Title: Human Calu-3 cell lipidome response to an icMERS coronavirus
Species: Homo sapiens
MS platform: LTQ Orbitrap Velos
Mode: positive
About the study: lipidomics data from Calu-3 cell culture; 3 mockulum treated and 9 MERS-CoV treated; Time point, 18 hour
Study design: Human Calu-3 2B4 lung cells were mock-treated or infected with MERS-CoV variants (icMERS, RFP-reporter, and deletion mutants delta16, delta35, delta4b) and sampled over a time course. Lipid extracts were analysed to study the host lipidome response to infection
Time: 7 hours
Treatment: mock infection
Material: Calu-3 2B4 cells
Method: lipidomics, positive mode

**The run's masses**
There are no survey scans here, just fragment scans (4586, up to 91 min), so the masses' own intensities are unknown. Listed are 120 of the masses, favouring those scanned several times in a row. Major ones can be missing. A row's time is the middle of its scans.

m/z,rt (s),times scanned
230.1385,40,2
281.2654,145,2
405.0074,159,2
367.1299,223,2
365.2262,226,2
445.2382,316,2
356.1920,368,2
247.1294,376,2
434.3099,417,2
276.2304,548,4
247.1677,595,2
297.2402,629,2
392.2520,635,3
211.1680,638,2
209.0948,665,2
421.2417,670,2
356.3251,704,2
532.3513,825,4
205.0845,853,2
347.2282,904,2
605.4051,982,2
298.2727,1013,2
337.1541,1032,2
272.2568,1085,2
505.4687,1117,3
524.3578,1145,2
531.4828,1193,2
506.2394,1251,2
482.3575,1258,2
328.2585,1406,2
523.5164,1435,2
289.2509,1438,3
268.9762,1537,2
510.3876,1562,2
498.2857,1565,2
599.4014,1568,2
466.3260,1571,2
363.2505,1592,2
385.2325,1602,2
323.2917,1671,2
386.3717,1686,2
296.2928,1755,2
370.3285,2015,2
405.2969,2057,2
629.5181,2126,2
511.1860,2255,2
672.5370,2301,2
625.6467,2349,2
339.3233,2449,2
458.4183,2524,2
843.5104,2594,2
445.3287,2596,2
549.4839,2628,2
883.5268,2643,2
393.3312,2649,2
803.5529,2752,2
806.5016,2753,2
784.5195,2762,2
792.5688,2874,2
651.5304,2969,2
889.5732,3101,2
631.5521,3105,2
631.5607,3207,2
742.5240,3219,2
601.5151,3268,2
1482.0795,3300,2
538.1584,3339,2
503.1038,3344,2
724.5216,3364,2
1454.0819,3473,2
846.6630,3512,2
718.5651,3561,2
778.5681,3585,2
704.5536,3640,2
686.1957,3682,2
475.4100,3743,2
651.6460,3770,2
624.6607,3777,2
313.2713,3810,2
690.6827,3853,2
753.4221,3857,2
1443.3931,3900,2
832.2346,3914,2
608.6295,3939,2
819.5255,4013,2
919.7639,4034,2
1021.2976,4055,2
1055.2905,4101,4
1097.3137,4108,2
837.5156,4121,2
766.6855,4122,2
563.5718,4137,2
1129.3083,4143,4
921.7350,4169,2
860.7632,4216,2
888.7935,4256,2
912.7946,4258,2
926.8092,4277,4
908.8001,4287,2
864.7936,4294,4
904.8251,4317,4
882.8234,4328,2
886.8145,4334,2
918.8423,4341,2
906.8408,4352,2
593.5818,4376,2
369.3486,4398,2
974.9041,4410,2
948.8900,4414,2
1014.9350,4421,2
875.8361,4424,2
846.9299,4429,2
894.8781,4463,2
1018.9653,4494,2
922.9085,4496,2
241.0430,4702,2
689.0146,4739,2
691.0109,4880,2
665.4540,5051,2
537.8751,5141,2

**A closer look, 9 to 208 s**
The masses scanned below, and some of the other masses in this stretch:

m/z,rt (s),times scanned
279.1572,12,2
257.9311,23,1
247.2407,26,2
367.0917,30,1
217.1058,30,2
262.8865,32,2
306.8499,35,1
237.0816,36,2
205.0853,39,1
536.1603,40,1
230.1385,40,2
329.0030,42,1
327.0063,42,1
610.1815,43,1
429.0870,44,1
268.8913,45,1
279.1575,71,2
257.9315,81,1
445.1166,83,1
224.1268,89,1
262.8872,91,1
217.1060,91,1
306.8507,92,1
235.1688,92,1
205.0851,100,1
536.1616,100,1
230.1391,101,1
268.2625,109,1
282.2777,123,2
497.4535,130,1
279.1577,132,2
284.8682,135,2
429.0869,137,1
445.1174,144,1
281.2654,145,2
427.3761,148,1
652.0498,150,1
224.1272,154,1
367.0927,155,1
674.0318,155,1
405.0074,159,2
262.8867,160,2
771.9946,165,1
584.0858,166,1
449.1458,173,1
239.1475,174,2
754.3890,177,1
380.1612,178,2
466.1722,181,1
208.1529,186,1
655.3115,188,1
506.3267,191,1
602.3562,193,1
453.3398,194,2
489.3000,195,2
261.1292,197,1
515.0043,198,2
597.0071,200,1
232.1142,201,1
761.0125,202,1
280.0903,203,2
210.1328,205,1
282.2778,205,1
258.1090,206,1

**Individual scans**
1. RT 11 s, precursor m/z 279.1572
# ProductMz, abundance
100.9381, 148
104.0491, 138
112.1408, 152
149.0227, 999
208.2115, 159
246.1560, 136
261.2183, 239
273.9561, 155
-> Ion C16H23O4+, likely [M+H]+ of C16H22O4; structure open.

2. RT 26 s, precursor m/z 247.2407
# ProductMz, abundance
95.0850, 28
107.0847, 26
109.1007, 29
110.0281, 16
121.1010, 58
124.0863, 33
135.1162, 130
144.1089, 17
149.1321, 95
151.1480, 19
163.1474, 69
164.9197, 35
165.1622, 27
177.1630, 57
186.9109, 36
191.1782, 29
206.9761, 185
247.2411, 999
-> Best ion formula, uncertain: C18H31+. Another ion of the same compound would help confirm this.
Peak formulas, by exact mass: 95.0850: C7H11+ | 107.0847: C8H11+ | 109.1007: C8H13+ | 121.1010: C9H13+ | 135.1162: C10H15+ | 149.1321: C11H17+ | 151.1480: C11H19+ | 163.1474: C12H19+ | 177.1630: C13H21+ | 191.1782: C14H23+ | 247.2411: C18H31+ precursor

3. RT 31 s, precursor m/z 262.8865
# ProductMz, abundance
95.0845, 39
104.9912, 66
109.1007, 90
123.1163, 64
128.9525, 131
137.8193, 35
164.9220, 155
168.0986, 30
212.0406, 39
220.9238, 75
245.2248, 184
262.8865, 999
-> Likely inorganic or metal-containing ion.

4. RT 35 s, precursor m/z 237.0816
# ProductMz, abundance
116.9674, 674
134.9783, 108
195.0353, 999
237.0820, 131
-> Likely inorganic or metal-containing ion.

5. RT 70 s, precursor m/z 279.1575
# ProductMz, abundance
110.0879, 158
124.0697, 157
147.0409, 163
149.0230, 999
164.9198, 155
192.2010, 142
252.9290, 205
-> Ion C16H23O4+, likely [M+H]+ of C16H22O4; structure open. Likely class: Benzene and substituted derivatives.
Peak formulas, by exact mass: 149.0230: C8H5O3+
Ranked candidates for C16H22O4 [M+H]+: Dibutyl phthalate, CCCCOC(=O)c1ccccc1C(=O)OCCCC, p=0.15 | Octyl hydrogen phthalate, CCCCCCCCOC(=O)c1ccccc1C(=O)O, p=0.04 | Diisobutyl phthalate, CC(C)COC(=O)c1ccccc1C(=O)OCC(C)C, p=0.04 | none of these, p=0.77

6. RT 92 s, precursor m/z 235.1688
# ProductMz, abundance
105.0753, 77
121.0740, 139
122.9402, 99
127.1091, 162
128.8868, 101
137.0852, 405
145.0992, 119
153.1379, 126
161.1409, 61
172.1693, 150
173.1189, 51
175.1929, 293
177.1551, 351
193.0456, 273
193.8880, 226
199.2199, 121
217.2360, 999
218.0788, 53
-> Fragments with one fitting formula: 172.1693 C10H22NO+. No confident formula. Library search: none.

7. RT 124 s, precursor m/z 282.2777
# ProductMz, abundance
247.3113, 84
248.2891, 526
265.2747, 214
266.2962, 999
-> Best ion formula, uncertain: C18H36NO+. Some main peaks are unassigned, so the spectrum may be mixed.

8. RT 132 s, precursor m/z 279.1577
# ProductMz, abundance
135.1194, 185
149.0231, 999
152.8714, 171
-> Ion C16H23O4+, likely [M+H]+ of C16H22O4; structure open. Likely class: Benzene and substituted derivatives.
Peak formulas, by exact mass: 149.0231: C8H5O3+
Ranked candidates for C16H22O4 [M+H]+: Dibutyl phthalate, CCCCOC(=O)c1ccccc1C(=O)OCCCC, p=0.27 | Diisobutyl phthalate, CC(C)COC(=O)c1ccccc1C(=O)OCC(C)C, p=0.05 | Octyl hydrogen phthalate, CCCCCCCCOC(=O)c1ccccc1C(=O)O, p=0.04 | none of these, p=0.64

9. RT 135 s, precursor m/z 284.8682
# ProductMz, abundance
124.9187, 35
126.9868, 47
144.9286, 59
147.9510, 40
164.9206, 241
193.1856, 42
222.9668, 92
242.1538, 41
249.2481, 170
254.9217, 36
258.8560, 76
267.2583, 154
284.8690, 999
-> Likely inorganic or metal-containing ion. This scan alone may not settle the call.

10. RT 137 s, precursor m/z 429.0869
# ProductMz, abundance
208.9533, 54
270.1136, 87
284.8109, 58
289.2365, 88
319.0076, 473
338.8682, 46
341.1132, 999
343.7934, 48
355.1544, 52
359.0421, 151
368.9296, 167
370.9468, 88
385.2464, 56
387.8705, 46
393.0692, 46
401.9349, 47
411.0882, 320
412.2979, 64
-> Likely siloxane background ion. This scan alone may not settle the call.

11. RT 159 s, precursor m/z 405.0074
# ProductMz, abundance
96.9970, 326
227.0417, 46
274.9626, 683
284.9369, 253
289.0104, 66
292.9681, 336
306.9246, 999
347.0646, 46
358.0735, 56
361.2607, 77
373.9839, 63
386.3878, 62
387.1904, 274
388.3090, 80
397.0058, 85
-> Best ion formula, uncertain: C15H15N2NaO4PS2+.
Peak formulas, by exact mass: 96.9970: C4H3NS+• | 289.0104: C11H14O3PS2+

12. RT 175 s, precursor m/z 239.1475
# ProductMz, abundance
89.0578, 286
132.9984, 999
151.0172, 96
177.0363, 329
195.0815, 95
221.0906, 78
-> The ion is C10H23O6+. This scan alone may not settle the call. Some main peaks are unassigned, so the spectrum may be mixed.

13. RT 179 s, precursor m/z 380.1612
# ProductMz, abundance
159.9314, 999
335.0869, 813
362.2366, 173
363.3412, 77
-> Best ion formula, uncertain: C18H26N3O4S+. This scan alone may not settle the call. Some main peaks are unassigned, so the spectrum may be mixed.

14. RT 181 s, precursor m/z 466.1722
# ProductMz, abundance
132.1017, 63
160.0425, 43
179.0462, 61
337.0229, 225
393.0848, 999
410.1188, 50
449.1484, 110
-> Neutral losses: NH3 to 449.1484. Fragments with one fitting formula: 132.1017 C6H14NO2+. No confident formula. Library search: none.

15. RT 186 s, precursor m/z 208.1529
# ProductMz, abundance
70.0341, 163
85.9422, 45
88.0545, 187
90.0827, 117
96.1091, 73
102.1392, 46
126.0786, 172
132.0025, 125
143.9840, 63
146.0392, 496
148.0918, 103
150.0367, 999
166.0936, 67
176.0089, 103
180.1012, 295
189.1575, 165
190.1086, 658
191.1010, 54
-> Best ion formula, uncertain: C9H22NO4+. This scan alone may not settle the call. Some main peaks are unassigned, so the spectrum may be mixed.

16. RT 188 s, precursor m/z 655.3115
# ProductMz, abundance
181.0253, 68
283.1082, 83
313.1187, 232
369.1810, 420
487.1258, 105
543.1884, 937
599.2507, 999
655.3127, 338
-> Neutral losses: C4H8 to 599.2507. Tentative formulas, best first: C40H44N2NaO5+ 0.21. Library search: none.

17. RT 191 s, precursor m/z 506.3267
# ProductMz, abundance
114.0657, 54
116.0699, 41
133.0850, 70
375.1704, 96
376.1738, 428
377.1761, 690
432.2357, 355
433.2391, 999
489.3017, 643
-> Neutral losses: NH3 to 489.3017. Fragments with one fitting formula: 114.0657 C4H8N3O+. Tentative formulas, best first: C23H49NNaO9+ 0.18. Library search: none.

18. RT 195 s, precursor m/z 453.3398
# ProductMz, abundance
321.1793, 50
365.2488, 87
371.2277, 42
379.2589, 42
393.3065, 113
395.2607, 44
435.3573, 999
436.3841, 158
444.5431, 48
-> The ion is C24H45N4O4+. This scan alone may not settle the call. Some main peaks are unassigned, so the spectrum may be mixed.

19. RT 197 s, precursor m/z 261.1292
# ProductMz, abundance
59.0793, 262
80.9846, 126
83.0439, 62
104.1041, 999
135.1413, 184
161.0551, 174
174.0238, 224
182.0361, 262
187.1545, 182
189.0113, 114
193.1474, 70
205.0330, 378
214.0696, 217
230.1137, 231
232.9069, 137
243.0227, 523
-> Best ion formula, uncertain: C10H22NaO6+. Another ion of the same compound would help confirm this.

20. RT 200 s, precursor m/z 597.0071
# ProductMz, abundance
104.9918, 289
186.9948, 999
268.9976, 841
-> Probably not a sample metabolite as such: salt cluster ion, C14H21O14Na8+.

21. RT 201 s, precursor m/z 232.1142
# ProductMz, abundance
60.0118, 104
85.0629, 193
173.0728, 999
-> The ion is C8H19NNaO5+. Another ion of the same compound would help confirm this. Some main peaks are unassigned, so the spectrum may be mixed.

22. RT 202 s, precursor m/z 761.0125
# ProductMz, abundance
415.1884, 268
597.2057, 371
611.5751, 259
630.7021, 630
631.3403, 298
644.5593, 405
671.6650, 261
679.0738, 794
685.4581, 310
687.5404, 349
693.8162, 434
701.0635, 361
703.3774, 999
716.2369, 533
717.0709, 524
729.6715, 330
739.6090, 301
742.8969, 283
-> Probably not a sample metabolite as such: salt cluster ion, C18H27O18Na10+. This scan alone may not settle the call.

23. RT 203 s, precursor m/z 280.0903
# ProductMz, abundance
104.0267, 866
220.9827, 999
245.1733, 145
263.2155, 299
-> The ion is C8H20NNaO6P+. This scan alone may not settle the call. Some main peaks are unassigned, so the spectrum may be mixed.

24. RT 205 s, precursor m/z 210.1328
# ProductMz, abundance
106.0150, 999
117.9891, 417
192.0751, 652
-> Best ion formula, uncertain: C8H20NO5+. This scan alone may not settle the call. Some main peaks are unassigned, so the spectrum may be mixed.

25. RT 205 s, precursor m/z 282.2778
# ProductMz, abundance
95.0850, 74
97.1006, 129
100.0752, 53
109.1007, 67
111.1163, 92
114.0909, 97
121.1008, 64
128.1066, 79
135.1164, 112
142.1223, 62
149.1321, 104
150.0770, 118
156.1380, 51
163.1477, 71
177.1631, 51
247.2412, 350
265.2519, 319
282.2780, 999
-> Tentatively the lipid FA 18:1 amide (C18H35NO, [M+H]+).
Peak formulas, by exact mass: 95.0850: C7H11+ | 97.1006: C7H13+ | 100.0752: C5H10NO+ | 109.1007: C8H13+ | 111.1163: C8H15+ | 114.0909: C6H12NO+ | 121.1008: C9H13+ | 128.1066: C7H14NO+ | 135.1164: C10H15+ | 142.1223: C8H16NO+ | 149.1321: C11H17+ | 156.1380: C9H18NO+ | 247.2412: C18H31+ | 265.2519: C18H33O+ | 282.2780: C18H36NO+ precursor

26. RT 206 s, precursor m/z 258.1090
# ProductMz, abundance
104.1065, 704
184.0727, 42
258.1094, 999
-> The ion is C8H21NO6P+. Likely class: Glycerophospholipids.
Peak formulas, by exact mass: 104.1065: C5H14NO+ | 184.0727: C5H15NO4P+ | 258.1094: C8H21NO6P+ precursor

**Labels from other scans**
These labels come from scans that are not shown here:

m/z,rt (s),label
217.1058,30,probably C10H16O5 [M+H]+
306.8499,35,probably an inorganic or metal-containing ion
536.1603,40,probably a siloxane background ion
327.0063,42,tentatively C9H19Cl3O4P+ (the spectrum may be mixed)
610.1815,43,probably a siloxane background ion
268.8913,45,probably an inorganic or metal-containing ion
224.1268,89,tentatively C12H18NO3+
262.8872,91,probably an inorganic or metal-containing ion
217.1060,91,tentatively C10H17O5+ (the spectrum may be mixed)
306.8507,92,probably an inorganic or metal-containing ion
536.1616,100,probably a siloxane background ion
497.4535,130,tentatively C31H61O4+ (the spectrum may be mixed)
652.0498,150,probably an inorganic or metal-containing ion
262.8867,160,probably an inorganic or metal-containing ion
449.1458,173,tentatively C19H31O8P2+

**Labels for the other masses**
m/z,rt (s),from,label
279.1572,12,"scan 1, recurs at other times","probably C16H22O4 [M+H]+ (perhaps background, or a peak's tail)"
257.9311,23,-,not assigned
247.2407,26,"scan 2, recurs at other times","tentatively C18H31+ (perhaps background, or a peak's tail)"
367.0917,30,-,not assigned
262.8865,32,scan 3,probably an inorganic or metal-containing ion
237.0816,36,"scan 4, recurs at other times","probably an inorganic or metal-containing ion (perhaps background, or a peak's tail)"
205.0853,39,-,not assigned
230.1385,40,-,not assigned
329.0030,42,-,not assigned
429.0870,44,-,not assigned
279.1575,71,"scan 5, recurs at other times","probably C16H22O4 [M+H]+ (perhaps background, or a peak's tail)"
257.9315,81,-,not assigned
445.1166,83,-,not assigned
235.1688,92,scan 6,not assigned
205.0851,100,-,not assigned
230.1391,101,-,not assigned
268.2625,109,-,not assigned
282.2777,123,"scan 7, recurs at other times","tentatively C18H36NO+ (the spectrum may be mixed) (perhaps background, or a peak's tail)"
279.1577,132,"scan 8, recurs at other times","probably C16H22O4 [M+H]+ (perhaps background, or a peak's tail)"
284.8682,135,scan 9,probably an inorganic or metal-containing ion
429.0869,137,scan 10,probably a siloxane background ion
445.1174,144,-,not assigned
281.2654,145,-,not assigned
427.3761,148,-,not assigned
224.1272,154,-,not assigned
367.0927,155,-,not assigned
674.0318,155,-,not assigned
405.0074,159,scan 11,tentatively C15H15N2NaO4PS2+
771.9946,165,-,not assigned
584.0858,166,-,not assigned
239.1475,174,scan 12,probably C10H23O6+ (the spectrum may be mixed)
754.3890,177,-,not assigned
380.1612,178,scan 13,tentatively C18H26N3O4S+ (the spectrum may be mixed)
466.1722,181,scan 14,not assigned
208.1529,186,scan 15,tentatively C9H22NO4+ (the spectrum may be mixed)
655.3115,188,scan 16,not assigned
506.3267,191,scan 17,not assigned
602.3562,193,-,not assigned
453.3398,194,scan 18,probably C24H45N4O4+ (the spectrum may be mixed)
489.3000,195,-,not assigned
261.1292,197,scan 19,tentatively C10H22NaO6+
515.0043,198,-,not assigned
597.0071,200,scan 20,probably a salt cluster ion
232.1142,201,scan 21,probably C8H19NNaO5+ (the spectrum may be mixed)
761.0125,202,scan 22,probably a salt cluster ion
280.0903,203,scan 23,probably C8H20NNaO6P+ (the spectrum may be mixed)
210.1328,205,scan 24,tentatively C8H20NO5+ (the spectrum may be mixed)
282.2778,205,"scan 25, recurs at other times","tentatively FA 18:1 amide, C18H35NO [M+H]+, usually a lab contaminant (perhaps background, or a peak's tail)"
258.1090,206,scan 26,C8H21NO6P+